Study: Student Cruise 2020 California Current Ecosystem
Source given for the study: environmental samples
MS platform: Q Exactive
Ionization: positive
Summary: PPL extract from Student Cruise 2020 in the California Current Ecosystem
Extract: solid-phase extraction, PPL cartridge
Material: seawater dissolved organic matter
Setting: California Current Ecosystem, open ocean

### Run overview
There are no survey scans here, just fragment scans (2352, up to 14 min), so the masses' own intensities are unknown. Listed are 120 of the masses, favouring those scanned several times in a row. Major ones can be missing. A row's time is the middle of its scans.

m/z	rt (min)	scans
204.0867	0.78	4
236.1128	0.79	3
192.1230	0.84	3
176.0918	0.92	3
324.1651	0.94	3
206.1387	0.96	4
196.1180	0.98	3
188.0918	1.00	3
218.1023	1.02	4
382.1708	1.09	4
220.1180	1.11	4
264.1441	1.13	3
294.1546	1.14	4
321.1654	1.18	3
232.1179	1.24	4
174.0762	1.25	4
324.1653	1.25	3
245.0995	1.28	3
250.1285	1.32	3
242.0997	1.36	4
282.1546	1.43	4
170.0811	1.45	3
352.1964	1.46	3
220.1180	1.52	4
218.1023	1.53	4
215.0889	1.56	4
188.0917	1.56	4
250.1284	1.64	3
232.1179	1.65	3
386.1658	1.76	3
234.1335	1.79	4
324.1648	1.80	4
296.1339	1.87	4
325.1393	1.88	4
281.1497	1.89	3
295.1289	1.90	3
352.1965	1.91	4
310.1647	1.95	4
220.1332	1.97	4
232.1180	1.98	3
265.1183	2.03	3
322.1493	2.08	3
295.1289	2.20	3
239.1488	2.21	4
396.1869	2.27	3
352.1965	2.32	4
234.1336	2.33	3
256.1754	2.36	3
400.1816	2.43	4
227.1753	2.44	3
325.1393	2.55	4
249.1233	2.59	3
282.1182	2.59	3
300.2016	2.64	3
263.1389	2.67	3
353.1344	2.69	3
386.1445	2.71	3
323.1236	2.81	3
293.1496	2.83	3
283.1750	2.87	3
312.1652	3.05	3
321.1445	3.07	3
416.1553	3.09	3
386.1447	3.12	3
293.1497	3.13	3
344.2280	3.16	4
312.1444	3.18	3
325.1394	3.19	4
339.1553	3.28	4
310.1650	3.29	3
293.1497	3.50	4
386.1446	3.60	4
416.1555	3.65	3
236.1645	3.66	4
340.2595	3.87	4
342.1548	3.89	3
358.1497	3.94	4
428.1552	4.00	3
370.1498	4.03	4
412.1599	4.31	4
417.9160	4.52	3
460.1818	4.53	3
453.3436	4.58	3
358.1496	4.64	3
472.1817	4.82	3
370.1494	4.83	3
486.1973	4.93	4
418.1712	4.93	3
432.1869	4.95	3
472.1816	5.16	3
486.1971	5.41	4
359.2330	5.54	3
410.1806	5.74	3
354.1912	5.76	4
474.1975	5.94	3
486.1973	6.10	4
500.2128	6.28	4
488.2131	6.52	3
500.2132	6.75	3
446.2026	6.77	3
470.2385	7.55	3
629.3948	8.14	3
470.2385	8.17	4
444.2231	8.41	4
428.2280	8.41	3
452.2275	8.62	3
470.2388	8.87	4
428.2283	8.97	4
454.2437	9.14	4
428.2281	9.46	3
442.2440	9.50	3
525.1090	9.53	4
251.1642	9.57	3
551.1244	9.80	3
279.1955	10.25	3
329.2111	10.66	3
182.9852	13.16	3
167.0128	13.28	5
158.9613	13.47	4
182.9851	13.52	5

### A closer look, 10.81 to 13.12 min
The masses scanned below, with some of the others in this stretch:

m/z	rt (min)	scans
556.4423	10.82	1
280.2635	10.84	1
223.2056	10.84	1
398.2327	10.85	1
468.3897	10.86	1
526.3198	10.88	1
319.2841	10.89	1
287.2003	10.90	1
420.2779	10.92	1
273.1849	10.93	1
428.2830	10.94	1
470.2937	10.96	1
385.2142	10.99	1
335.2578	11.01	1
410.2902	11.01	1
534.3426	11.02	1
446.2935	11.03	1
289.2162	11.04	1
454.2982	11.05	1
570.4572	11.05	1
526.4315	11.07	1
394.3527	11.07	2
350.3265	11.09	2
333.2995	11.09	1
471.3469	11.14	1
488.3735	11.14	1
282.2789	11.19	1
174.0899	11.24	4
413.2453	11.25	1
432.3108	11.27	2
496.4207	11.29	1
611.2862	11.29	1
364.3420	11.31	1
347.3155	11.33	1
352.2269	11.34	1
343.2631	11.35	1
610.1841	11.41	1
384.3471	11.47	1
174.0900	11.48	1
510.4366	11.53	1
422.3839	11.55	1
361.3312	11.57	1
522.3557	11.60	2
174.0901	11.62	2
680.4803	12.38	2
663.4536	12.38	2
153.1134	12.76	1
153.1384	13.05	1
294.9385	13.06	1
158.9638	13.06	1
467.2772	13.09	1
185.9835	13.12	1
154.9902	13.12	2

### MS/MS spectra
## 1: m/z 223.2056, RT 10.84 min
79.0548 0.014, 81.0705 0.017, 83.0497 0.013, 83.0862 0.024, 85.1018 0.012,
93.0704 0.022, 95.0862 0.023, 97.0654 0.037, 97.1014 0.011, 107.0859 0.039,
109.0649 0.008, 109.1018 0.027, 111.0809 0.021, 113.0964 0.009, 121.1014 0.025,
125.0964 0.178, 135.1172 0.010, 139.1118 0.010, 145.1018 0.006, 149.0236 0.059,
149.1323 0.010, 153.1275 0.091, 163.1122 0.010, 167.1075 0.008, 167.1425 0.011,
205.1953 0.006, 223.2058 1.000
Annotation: Likely formula C15H26O ([M+H]+, ion C15H27O+). Confidence 0.98.
Candidates for C15H26O [M+H]+, with the chance of each:
- 3-heptyl-5,5-dimethylcyclohex-2-en-1-one, CCCCCCCC1=CC(=O)CC(C)(C)C1, p=0.43
- none of these, p=0.57
Peak assignments:
- m/z 79.0548 C6H7+ (C9H20O lost)
- m/z 81.0705 C6H9+ (C9H18O lost)
- m/z 83.0497 C5H7O+ (C10H20 lost)
- m/z 83.0862 C6H11+ (C9H16O lost)
- m/z 85.1018 C6H13+ (C9H14O lost)
- m/z 93.0704 C7H9+ (C8H18O lost)
- m/z 95.0862 C7H11+ (C8H16O lost)
- m/z 97.0654 C6H9O+ (C9H18 lost)
- m/z 97.1014 C7H13+ (C8H14O lost)
- m/z 107.0859 C8H11+ (C7H16O lost)
- m/z 109.0649 C7H9O+ (C8H18 lost)
- m/z 109.1018 C8H13+ (C7H14O lost)
- m/z 111.0809 C7H11O+ (C8H16 lost)
- m/z 113.0964 C7H13O+ (C8H14 lost)
- m/z 121.1014 C9H13+ (C6H14O lost)
- m/z 125.0964 C8H13O+ (C7H14 lost)
- m/z 135.1172 C10H15+ (C5H12O lost)
- m/z 139.1118 C9H15O+ (C6H12 lost)
- m/z 149.1323 C11H17+ (C4H10O lost)
- m/z 153.1275 C10H17O+ (C5H10 lost)
- m/z 223.2058 C15H27O+ precursor

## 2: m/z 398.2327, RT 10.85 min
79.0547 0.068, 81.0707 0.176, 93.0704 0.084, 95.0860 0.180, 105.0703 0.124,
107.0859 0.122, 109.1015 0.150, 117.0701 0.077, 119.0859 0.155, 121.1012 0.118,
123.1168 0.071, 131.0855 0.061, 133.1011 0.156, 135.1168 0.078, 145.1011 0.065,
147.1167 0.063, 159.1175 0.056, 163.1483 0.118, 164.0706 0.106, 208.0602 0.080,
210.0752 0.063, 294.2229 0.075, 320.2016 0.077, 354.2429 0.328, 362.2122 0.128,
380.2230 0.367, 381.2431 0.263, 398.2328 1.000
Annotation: The ion is C24H32NO4+. Confidence 0.99.
Peak assignments:
- m/z 79.0547 C6H7+
- m/z 81.0707 C6H9+
- m/z 93.0704 C7H9+
- m/z 95.0860 C7H11+
- m/z 105.0703 C8H9+
- m/z 107.0859 C8H11+
- m/z 109.1015 C8H13+
- m/z 117.0701 C9H9+
- m/z 119.0859 C9H11+
- m/z 121.1012 C9H13+
- m/z 123.1168 C9H15+
- m/z 131.0855 C10H11+
- m/z 133.1011 C10H13+
- m/z 135.1168 C10H15+
- m/z 145.1011 C11H13+
- m/z 147.1167 C11H15+
- m/z 159.1175 C12H15+
- m/z 163.1483 C12H19+
- m/z 164.0706 C9H10NO2+
- m/z 208.0602 C10H10NO4+ (C14H22 lost)
- m/z 294.2229 C21H28N+ (C3H4O4 lost)
- m/z 320.2016 C22H26NO+ (C2H6O3 lost)
- m/z 354.2429 C23H32NO2+ (CO2 lost)
- m/z 362.2122 C24H28NO2+ (2 H2O lost)
- m/z 380.2230 C24H30NO3+ (H2O lost)
- m/z 398.2328 C24H32NO4+ precursor

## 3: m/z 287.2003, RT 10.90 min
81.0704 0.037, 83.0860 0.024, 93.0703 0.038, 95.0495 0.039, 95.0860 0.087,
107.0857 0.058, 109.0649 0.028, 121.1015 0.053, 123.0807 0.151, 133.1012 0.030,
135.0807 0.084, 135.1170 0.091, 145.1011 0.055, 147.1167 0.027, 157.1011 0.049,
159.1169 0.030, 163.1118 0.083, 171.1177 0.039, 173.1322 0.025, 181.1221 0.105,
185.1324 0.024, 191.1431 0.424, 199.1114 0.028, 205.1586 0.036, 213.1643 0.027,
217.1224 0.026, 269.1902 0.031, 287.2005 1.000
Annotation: The ion is C19H27O2+. Confidence 1.00.
Peak assignments:
- m/z 81.0704 C6H9+
- m/z 83.0860 C6H11+
- m/z 93.0703 C7H9+ (C12H18O2 lost)
- m/z 95.0495 C6H7O+ (C13H20O lost)
- m/z 95.0860 C7H11+ (C12H16O2 lost)
- m/z 107.0857 C8H11+ (C11H16O2 lost)
- m/z 109.0649 C7H9O+ (C12H18O lost)
- m/z 121.1015 C9H13+ (C10H14O2 lost)
- m/z 123.0807 C8H11O+ (C11H16O lost)
- m/z 133.1012 C10H13+ (C9H14O2 lost)
- m/z 135.0807 C9H11O+ (C10H16O lost)
- m/z 135.1170 C10H15+ (C9H12O2 lost)
- m/z 145.1011 C11H13+ (C8H14O2 lost)
- m/z 147.1167 C11H15+ (C8H12O2 lost)
- m/z 157.1011 C12H13+ (C7H14O2 lost)
- m/z 159.1169 C12H15+ (C7H12O2 lost)
- m/z 163.1118 C11H15O+ (C8H12O lost)
- m/z 171.1177 C13H15+ (C6H12O2 lost)
- m/z 173.1322 C13H17+ (C6H10O2 lost)
- m/z 181.1221 C11H17O2+ (C8H10 lost)
- m/z 185.1324 C14H17+ (C5H10O2 lost)
- m/z 191.1431 C13H19O+ (C6H8O lost)
- m/z 205.1586 C14H21O+ (C5H6O lost)
- m/z 213.1643 C16H21+ (C3H6O2 lost)
- m/z 217.1224 C14H17O2+ (C5H10 lost)
- m/z 269.1902 C19H25O+ (H2O lost)
- m/z 287.2005 C19H27O2+ precursor

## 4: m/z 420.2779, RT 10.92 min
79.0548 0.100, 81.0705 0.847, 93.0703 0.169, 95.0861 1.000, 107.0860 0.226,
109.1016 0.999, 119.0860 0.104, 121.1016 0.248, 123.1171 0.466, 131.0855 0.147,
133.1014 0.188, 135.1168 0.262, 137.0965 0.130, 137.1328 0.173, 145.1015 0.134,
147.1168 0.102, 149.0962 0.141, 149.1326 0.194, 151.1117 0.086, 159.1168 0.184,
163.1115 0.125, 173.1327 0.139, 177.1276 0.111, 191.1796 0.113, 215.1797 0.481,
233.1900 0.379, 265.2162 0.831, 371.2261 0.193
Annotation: Likely formula C21H38O5S ([M+NH4]+, ion C21H42NO5S+). Confidence 0.90.
Peak assignments:
- m/z 79.0548 C6H7+
- m/z 81.0705 C6H9+
- m/z 93.0703 C7H9+
- m/z 95.0861 C7H11+
- m/z 107.0860 C8H11+
- m/z 109.1016 C8H13+
- m/z 119.0860 C9H11+
- m/z 121.1016 C9H13+
- m/z 123.1171 C9H15+
- m/z 131.0855 C10H11+
- m/z 133.1014 C10H13+
- m/z 135.1168 C10H15+
- m/z 137.0965 C9H13O+
- m/z 137.1328 C10H17+
- m/z 145.1015 C11H13+
- m/z 147.1168 C11H15+
- m/z 149.0962 C10H13O+
- m/z 149.1326 C11H17+
- m/z 151.1117 C10H15O+
- m/z 159.1168 C12H15+
- m/z 163.1115 C11H15O+
- m/z 173.1327 C13H17+
- m/z 177.1276 C12H17O+
- m/z 191.1796 C14H23+
- m/z 215.1797 C16H23+
- m/z 265.2162 C17H29O2+
- m/z 371.2261 C20H35O4S+

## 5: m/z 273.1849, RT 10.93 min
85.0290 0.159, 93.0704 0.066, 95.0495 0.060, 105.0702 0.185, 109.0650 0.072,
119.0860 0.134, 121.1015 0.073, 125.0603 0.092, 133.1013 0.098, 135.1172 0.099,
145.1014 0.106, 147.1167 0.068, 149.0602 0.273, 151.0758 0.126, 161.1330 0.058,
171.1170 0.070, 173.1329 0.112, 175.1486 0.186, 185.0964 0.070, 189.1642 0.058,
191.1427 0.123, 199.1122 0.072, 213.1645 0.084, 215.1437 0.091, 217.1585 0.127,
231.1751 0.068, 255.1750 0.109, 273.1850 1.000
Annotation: The ion is C18H25O2+. Confidence 0.99.
Peak assignments:
- m/z 85.0290 C4H5O2+ (C14H20 lost)
- m/z 93.0704 C7H9+ (C11H16O2 lost)
- m/z 95.0495 C6H7O+ (C12H18O lost)
- m/z 105.0702 C8H9+ (C10H16O2 lost)
- m/z 109.0650 C7H9O+ (C11H16O lost)
- m/z 119.0860 C9H11+ (C9H14O2 lost)
- m/z 121.1015 C9H13+ (C9H12O2 lost)
- m/z 125.0603 C7H9O2+ (C11H16 lost)
- m/z 133.1013 C10H13+ (C8H12O2 lost)
- m/z 135.1172 C10H15+ (C8H10O2 lost)
- m/z 145.1014 C11H13+ (C7H12O2 lost)
- m/z 147.1167 C11H15+ (C7H10O2 lost)
- m/z 149.0602 C9H9O2+ (C9H16 lost)
- m/z 151.0758 C9H11O2+ (C9H14 lost)
- m/z 161.1330 C12H17+ (C6H8O2 lost)
- m/z 171.1170 C13H15+ (C5H10O2 lost)
- m/z 173.1329 C13H17+ (C5H8O2 lost)
- m/z 175.1486 C13H19+ (C5H6O2 lost)
- m/z 185.0964 C13H13O+ (C5H12O lost)
- m/z 189.1642 C14H21+ (C4H4O2 lost)
- m/z 191.1427 C13H19O+ (C5H6O lost)
- m/z 199.1122 C14H15O+ (C4H10O lost)
- m/z 213.1645 C16H21+ (C2H4O2 lost)
- m/z 215.1437 C15H19O+ (C3H6O lost)
- m/z 217.1585 C15H21O+ (C3H4O lost)
- m/z 231.1751 C16H23O+ (C2H2O lost)
- m/z 255.1750 C18H23O+ (H2O lost)
- m/z 273.1850 C18H25O2+ precursor

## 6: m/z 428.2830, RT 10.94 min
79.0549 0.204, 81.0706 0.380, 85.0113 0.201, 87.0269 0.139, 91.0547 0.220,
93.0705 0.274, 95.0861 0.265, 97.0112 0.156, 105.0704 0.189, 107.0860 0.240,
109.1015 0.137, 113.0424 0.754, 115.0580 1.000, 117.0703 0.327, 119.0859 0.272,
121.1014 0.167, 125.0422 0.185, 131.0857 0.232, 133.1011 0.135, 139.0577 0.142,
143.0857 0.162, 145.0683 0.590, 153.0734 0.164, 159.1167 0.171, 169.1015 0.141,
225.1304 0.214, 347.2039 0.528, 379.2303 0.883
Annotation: Likely formula C23H38O4S ([M+NH4]+, ion C23H42NO4S+). Confidence 0.96.
Peak assignments:
- m/z 79.0549 C6H7+
- m/z 81.0706 C6H9+
- m/z 85.0113 C4H5S+
- m/z 87.0269 C4H7S+
- m/z 91.0547 C7H7+
- m/z 93.0705 C7H9+
- m/z 95.0861 C7H11+
- m/z 97.0112 C5H5S+
- m/z 105.0704 C8H9+
- m/z 107.0860 C8H11+
- m/z 109.1015 C8H13+
- m/z 113.0424 C6H9S+
- m/z 115.0580 C6H11S+
- m/z 117.0703 C9H9+
- m/z 119.0859 C9H11+
- m/z 121.1014 C9H13+
- m/z 125.0422 C7H9S+
- m/z 131.0857 C10H11+
- m/z 133.1011 C10H13+
- m/z 139.0577 C8H11S+
- m/z 143.0857 C11H11+
- m/z 145.0683 C7H13OS+
- m/z 153.0734 C9H13S+
- m/z 159.1167 C12H15+
- m/z 169.1015 C13H13+
- m/z 347.2039 C21H31O2S+
- m/z 379.2303 C22H35O3S+

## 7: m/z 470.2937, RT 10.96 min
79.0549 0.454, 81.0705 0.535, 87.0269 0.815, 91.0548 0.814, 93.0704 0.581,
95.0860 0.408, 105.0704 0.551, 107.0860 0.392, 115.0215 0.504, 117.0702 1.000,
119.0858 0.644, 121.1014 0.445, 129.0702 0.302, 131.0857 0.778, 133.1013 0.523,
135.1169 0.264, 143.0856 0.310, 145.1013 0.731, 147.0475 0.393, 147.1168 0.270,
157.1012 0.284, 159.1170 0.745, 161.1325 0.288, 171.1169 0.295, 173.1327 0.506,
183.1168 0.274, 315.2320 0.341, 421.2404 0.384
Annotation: Likely formula C25H40O5S ([M+NH4]+, ion C25H44NO5S+). Confidence 0.80.
Peak assignments:
- m/z 79.0549 C6H7+
- m/z 81.0705 C6H9+
- m/z 87.0269 C4H7S+
- m/z 91.0548 C7H7+
- m/z 93.0704 C7H9+
- m/z 95.0860 C7H11+
- m/z 105.0704 C8H9+
- m/z 107.0860 C8H11+
- m/z 115.0215 C5H7OS+
- m/z 117.0702 C9H9+
- m/z 119.0858 C9H11+
- m/z 121.1014 C9H13+
- m/z 129.0702 C10H9+
- m/z 131.0857 C10H11+
- m/z 133.1013 C10H13+
- m/z 135.1169 C10H15+
- m/z 143.0856 C11H11+
- m/z 145.1013 C11H13+
- m/z 147.0475 C6H11O2S+
- m/z 147.1168 C11H15+
- m/z 157.1012 C12H13+
- m/z 159.1170 C12H15+
- m/z 161.1325 C12H17+
- m/z 171.1169 C13H15+
- m/z 173.1327 C13H17+
- m/z 183.1168 C14H15+
- m/z 315.2320 C21H31O2+

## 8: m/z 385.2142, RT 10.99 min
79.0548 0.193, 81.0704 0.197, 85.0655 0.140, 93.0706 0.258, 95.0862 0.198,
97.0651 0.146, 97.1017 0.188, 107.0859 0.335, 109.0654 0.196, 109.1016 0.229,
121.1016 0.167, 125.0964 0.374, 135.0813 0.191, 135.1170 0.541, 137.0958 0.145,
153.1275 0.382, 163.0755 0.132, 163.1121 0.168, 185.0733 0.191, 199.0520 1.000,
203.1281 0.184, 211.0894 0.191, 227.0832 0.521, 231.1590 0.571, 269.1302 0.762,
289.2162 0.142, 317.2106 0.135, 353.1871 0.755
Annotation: By mass alone: 163.1121 C11H15O+, 153.1275 C10H17O+, 135.1170 C10H15+, 135.0813 C9H11O+, 125.0964 C8H13O+, 121.1016 C9H13+, 109.1016 C8H13+, 109.0654 C7H9O+, 107.0859 C8H11+, 97.1017 C7H13+, 97.0651 C6H9O+, 95.0862 C7H11+, 93.0706 C7H9+, 85.0655 C5H9O+, 81.0704 C6H9+, 79.0548 C6H7+.

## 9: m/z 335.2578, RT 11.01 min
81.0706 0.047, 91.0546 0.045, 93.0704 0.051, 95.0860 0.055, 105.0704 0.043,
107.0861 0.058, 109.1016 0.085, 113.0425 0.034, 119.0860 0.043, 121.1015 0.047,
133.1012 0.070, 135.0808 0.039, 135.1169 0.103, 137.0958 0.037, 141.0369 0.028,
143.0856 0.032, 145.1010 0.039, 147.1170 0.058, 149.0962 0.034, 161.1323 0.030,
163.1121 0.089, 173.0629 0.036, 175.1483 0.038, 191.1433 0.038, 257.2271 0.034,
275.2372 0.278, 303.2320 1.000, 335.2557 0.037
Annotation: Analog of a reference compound (C=C1CCC2C(C)(C)CCCC2(C)C1CCC(=CC(=O)OC)COC(C)=O); mass difference -42.0106, -C2H2O. (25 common, 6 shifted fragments) That gives C21H34O3 ([M+H]+). The formula is firmer than the structure.
Peak assignments:
- m/z 81.0706 C6H9+
- m/z 91.0546 C7H7+
- m/z 93.0704 C7H9+
- m/z 95.0860 C7H11+
- m/z 105.0704 C8H9+
- m/z 107.0861 C8H11+
- m/z 109.1016 C8H13+
- m/z 119.0860 C9H11+
- m/z 121.1015 C9H13+
- m/z 133.1012 C10H13+
- m/z 135.0808 C9H11O+
- m/z 135.1169 C10H15+
- m/z 137.0958 C9H13O+ (C12H22O2 lost)
- m/z 145.1010 C11H13+ (C10H22O3 lost)
- m/z 147.1170 C11H15+ (C10H20O3 lost)
- m/z 161.1323 C12H17+ (C9H18O3 lost)
- m/z 175.1483 C13H19+ (C8H16O3 lost)
- m/z 257.2271 C19H29+ (C2H6O3 lost)
- m/z 275.2372 C19H31O+ (C2H4O2 lost)
- m/z 303.2320 C20H31O2+ (CH4O lost)
- m/z 335.2557 C21H35O3+ precursor

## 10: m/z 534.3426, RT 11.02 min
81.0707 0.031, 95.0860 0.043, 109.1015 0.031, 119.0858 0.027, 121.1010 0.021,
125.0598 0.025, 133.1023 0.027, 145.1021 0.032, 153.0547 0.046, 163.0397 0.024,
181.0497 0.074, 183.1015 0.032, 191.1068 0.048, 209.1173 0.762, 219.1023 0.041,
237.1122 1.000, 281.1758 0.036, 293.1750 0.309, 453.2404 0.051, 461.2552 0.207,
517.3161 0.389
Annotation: Likely formula C30H44O7 ([M+NH4]+, ion C30H48NO7+). Confidence 0.92.
Peak assignments:
- m/z 95.0860 C7H11+
- m/z 153.0547 C8H9O3+
- m/z 181.0497 C9H9O4+
- m/z 191.1068 C12H15O2+
- m/z 209.1173 C12H17O3+
- m/z 219.1023 C13H15O3+
- m/z 237.1122 C13H17O4+
- m/z 293.1750 C17H25O4+
- m/z 461.2552 C26H37O7+ (C4H11N lost)
- m/z 517.3161 C30H45O7+ (NH3 lost)

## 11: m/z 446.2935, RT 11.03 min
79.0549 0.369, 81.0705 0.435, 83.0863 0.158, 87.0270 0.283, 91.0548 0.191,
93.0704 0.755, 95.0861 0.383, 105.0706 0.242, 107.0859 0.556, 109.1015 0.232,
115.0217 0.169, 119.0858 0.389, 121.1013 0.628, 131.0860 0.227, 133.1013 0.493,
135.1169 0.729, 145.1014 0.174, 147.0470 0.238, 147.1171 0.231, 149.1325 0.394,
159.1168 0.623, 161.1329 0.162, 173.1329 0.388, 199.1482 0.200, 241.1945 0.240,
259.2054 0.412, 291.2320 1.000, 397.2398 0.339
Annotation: By mass alone: 173.1329 C13H17+, 161.1329 C12H17+, 149.1325 C11H17+, 147.1171 C11H15+, 145.1014 C11H13+, 135.1169 C10H15+, 133.1013 C10H13+, 131.0860 C10H11+, 121.1013 C9H13+, 119.0858 C9H11+, 109.1015 C8H13+, 107.0859 C8H11+, 105.0706 C8H9+, 95.0861 C7H11+, 93.0704 C7H9+, 91.0548 C7H7+, 83.0863 C6H11+, 81.0705 C6H9+, 79.0549 C6H7+.

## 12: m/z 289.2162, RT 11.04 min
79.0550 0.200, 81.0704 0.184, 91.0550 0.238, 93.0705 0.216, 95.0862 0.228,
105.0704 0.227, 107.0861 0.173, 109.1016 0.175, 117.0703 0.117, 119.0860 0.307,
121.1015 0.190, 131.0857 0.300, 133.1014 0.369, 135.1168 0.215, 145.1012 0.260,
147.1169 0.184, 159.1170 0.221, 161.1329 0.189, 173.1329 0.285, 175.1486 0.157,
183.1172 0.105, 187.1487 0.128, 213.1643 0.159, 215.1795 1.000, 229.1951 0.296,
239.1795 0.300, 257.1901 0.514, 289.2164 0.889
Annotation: The ion is C19H29O2+. Confidence 1.00.
Peak assignments:
- m/z 79.0550 C6H7+
- m/z 81.0704 C6H9+
- m/z 91.0550 C7H7+ (C12H22O2 lost)
- m/z 93.0705 C7H9+ (C12H20O2 lost)
- m/z 95.0862 C7H11+ (C12H18O2 lost)
- m/z 105.0704 C8H9+ (C11H20O2 lost)
- m/z 107.0861 C8H11+ (C11H18O2 lost)
- m/z 109.1016 C8H13+ (C11H16O2 lost)
- m/z 117.0703 C9H9+ (C10H20O2 lost)
- m/z 119.0860 C9H11+ (C10H18O2 lost)
- m/z 121.1015 C9H13+ (C10H16O2 lost)
- m/z 131.0857 C10H11+ (C9H18O2 lost)
- m/z 133.1014 C10H13+ (C9H16O2 lost)
- m/z 135.1168 C10H15+ (C9H14O2 lost)
- m/z 145.1012 C11H13+ (C8H16O2 lost)
- m/z 147.1169 C11H15+ (C8H14O2 lost)
- m/z 159.1170 C12H15+ (C7H14O2 lost)
- m/z 161.1329 C12H17+ (C7H12O2 lost)
- m/z 173.1329 C13H17+ (C6H12O2 lost)
- m/z 175.1486 C13H19+ (C6H10O2 lost)
- m/z 187.1487 C14H19+ (C5H10O2 lost)
- m/z 213.1643 C16H21+ (C3H8O2 lost)
- m/z 215.1795 C16H23+ (C3H6O2 lost)
- m/z 229.1951 C17H25+ (C2H4O2 lost)
- m/z 239.1795 C18H23+
- m/z 257.1901 C18H25O+ (CH4O lost)
- m/z 289.2164 C19H29O2+ precursor

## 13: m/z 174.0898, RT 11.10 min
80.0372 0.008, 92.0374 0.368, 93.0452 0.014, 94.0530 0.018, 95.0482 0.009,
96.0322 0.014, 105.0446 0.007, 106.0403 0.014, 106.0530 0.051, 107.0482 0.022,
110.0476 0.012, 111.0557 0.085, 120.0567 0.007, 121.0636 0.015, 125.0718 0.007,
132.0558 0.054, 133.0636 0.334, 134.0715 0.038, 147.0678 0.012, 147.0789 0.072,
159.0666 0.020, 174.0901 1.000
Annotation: Precursor loses HCN to 147.0789. By mass alone: 134.0715 C7H8N3+, 132.0558 C7H6N3+.

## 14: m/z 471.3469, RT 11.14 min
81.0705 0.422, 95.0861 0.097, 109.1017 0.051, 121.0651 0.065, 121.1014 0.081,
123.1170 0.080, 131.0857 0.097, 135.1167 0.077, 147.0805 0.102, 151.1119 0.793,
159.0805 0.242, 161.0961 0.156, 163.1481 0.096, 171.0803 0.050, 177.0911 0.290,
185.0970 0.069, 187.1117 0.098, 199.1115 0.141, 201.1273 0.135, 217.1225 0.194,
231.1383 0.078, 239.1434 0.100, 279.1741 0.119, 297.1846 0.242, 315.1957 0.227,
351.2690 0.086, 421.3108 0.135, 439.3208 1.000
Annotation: Likely formula C30H46O4 ([M+H]+, ion C30H47O4+). Confidence 0.85.
Peak assignments:
- m/z 81.0705 C6H9+
- m/z 95.0861 C7H11+
- m/z 109.1017 C8H13+
- m/z 121.0651 C8H9O+
- m/z 121.1014 C9H13+
- m/z 123.1170 C9H15+
- m/z 131.0857 C10H11+
- m/z 135.1167 C10H15+
- m/z 147.0805 C10H11O+
- m/z 151.1119 C10H15O+
- m/z 159.0805 C11H11O+
- m/z 161.0961 C11H13O+
- m/z 163.1481 C12H19+
- m/z 171.0803 C12H11O+
- m/z 177.0911 C11H13O2+
- m/z 185.0970 C13H13O+
- m/z 187.1117 C13H15O+
- m/z 199.1115 C14H15O+
- m/z 201.1273 C14H17O+
- m/z 217.1225 C14H17O2+
- m/z 231.1383 C15H19O2+
- m/z 239.1434 C17H19O+
- m/z 315.1957 C20H27O3+ (C10H20O lost)
- m/z 351.2690 C25H35O+ (C5H12O3 lost)
- m/z 421.3108 C29H41O2+
- m/z 439.3208 C29H43O3+ (CH4O lost)

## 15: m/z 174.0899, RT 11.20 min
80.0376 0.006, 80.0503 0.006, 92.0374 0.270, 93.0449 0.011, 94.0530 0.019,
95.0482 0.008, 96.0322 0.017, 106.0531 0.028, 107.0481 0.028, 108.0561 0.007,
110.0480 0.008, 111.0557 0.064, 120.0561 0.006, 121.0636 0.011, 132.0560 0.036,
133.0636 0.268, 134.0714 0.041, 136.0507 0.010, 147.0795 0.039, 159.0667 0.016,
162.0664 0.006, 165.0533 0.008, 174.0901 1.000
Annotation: Precursor loses HCN to 147.0795. By mass alone: 134.0714 C7H8N3+, 132.0560 C7H6N3+.

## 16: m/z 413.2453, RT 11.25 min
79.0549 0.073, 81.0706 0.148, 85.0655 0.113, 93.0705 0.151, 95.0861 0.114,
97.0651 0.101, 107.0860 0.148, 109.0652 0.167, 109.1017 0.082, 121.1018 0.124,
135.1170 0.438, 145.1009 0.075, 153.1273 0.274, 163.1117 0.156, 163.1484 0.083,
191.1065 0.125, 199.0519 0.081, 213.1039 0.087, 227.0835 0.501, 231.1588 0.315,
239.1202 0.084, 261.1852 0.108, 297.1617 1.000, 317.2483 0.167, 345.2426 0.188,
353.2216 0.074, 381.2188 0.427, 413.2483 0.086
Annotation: Candidate ion formulas, none certain: C22H38O5P+, score 0.83. If right, neutral C22H37O5P, [M+H]+. Under C22H38O5P+: peaks explained: 381.2188 C21H34O4P+, 317.2483 C21H33O2+, 297.1617 C16H26O3P+, 261.1852 C17H25O2+, 227.0835 C11H16O3P+, 199.0519 C9H12O3P+, 191.1065 C12H15O2+, 163.1484 C12H19+, 163.1117 C11H15O+, 153.1273 C10H17O+, 145.1009 C11H13+, 135.1170 C10H15+, 121.1018 C9H13+, 109.1017 C8H13+, 109.0652 C7H9O+, 107.0860 C8H11+, 97.0651 C6H9O+, 95.0861 C7H11+, 93.0705 C7H9+, 85.0655 C5H9O+, 81.0706 C6H9+, 79.0549 C6H7+.

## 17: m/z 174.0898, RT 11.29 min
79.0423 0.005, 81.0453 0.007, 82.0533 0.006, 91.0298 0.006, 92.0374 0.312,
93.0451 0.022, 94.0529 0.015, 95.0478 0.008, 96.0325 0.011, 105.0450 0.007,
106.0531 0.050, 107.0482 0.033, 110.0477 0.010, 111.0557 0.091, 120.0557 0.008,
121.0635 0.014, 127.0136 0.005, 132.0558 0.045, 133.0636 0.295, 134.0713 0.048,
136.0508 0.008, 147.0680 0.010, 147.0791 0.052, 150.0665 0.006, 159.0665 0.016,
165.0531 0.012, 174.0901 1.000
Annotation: Precursor loses HCN to 147.0791. By mass alone: 134.0713 C7H8N3+, 132.0558 C7H6N3+.

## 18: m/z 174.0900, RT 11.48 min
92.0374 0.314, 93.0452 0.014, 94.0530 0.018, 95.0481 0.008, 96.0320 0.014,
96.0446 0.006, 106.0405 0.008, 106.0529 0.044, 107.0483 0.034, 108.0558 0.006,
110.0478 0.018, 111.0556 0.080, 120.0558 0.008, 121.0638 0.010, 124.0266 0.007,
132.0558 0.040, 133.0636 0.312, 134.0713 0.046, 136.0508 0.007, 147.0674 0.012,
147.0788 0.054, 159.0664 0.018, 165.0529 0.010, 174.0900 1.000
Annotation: Precursor loses HCN to 147.0788. By mass alone: 134.0713 C7H8N3+, 132.0558 C7H6N3+.

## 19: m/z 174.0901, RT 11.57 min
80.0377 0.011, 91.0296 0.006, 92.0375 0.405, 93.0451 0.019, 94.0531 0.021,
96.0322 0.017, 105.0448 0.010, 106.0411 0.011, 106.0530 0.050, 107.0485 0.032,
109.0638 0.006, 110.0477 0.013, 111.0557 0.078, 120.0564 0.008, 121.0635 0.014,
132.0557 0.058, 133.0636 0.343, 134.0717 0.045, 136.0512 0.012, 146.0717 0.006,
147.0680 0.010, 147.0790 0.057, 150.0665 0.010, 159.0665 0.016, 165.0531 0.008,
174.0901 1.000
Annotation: Precursor loses HCN to 147.0790. By mass alone: 134.0717 C7H8N3+, 132.0557 C7H6N3+.

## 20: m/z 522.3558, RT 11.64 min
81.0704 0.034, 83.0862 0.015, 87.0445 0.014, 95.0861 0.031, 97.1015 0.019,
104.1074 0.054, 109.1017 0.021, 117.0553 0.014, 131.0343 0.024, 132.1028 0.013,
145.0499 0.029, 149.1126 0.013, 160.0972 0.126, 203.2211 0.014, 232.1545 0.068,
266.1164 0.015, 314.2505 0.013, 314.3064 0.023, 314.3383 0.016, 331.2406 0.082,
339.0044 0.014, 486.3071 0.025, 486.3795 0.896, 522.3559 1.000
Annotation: Precursor loses HCl to 486.3795. By mass alone: 160.0972 C7H14NO3+, 104.1074 C5H14NO+.

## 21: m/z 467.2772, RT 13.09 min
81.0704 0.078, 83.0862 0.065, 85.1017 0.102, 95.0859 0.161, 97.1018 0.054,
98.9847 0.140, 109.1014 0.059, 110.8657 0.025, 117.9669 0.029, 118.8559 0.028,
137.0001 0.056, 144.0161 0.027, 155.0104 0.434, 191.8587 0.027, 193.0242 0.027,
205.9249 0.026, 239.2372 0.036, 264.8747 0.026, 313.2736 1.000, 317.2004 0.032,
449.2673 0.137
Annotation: Ion formula probably C22H44O8P+.

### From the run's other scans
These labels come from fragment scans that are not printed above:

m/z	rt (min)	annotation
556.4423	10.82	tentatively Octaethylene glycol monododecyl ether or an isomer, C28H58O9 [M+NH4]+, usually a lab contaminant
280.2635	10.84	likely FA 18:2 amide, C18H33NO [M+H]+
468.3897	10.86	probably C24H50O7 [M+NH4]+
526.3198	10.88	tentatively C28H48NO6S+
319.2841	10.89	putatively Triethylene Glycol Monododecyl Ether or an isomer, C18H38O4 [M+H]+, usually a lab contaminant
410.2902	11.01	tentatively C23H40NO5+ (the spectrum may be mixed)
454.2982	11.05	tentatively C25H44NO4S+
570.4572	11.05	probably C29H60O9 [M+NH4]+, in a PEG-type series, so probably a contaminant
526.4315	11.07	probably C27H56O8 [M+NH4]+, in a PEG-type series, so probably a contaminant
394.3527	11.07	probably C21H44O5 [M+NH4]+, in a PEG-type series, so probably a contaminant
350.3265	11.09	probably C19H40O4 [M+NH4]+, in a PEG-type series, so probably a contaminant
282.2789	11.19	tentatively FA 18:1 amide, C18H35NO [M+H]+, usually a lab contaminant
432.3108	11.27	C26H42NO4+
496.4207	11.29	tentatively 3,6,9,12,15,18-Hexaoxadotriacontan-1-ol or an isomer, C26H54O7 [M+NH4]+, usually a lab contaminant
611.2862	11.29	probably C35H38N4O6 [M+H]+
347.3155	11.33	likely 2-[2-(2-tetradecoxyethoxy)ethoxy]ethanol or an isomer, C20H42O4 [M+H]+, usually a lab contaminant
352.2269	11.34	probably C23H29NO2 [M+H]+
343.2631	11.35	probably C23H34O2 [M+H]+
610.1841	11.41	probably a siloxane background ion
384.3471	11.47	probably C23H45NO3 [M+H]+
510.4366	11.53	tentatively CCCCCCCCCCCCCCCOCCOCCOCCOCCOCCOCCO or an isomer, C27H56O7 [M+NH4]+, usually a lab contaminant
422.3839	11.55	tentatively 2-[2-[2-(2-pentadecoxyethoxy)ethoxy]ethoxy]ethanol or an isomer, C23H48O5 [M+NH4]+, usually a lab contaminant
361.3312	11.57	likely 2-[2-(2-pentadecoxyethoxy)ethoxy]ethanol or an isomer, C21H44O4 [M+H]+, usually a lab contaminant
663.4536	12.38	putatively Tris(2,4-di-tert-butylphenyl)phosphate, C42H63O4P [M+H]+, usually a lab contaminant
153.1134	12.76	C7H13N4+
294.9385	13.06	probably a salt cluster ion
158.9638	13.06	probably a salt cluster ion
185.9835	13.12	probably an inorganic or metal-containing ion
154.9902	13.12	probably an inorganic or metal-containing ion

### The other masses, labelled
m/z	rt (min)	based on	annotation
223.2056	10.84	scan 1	probably C15H26O [M+H]+
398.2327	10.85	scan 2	C24H32NO4+
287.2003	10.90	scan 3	C19H27O2+
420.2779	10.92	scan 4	probably C21H38O5S [M+NH4]+
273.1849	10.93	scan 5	C18H25O2+
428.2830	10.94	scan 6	probably C23H38O4S [M+NH4]+
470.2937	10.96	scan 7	probably C25H40O5S [M+NH4]+
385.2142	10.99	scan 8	no label
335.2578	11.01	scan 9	probably C21H34O3 [M+H]+
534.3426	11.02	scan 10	probably C30H44O7 [M+NH4]+
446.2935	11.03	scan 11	no label
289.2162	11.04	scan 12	C19H29O2+
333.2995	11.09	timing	probably [M+H]+ of the molecule that gives 350.3265 (C19H40O4), in a PEG-type series, so probably a contaminant
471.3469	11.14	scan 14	probably C30H46O4 [M+H]+
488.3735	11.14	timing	probably [M+NH4]+ of the molecule that gives 471.3469 (C30H46O4)
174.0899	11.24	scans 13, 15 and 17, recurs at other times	no label (perhaps background, or a peak's tail)
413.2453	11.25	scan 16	no label
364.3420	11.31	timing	probably [M+NH4]+ of the molecule that gives 347.3155 (likely 2-[2-(2-tetradecoxyethoxy)ethoxy]ethanol or an isomer), usually a lab contaminant
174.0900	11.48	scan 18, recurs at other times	no label (perhaps background, or a peak's tail)
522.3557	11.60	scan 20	no label
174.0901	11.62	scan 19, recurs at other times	no label (perhaps background, or a peak's tail)
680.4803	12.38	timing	probably [M+NH4]+ of the molecule that gives 663.4536 (putatively Tris(2,4-di-tert-butylphenyl)phosphate), usually a lab contaminant
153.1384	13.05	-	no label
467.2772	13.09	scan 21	tentatively C22H44O8P+

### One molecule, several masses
- At 11.09 min, 2 masses probably come from one molecule, C19H40O4, in a PEG-type series, so probably a contaminant: 350.3265 [M+NH4]+ and 333.2995 [M+H]+.
- At 11.14 min, 2 masses probably come from one molecule, C30H46O4: 471.3469 [M+H]+ and 488.3735 [M+NH4]+.
- At 11.33 min, 2 masses probably come from one molecule, likely 2-[2-(2-tetradecoxyethoxy)ethoxy]ethanol or an isomer (C20H42O4), usually a lab contaminant: 347.3155 [M+H]+ and 364.3420 [M+NH4]+.
- At 12.38 min, 2 masses probably come from one molecule, putatively Tris(2,4-di-tert-butylphenyl)phosphate (C42H63O4P), usually a lab contaminant: 663.4536 [M+H]+ and 680.4803 [M+NH4]+.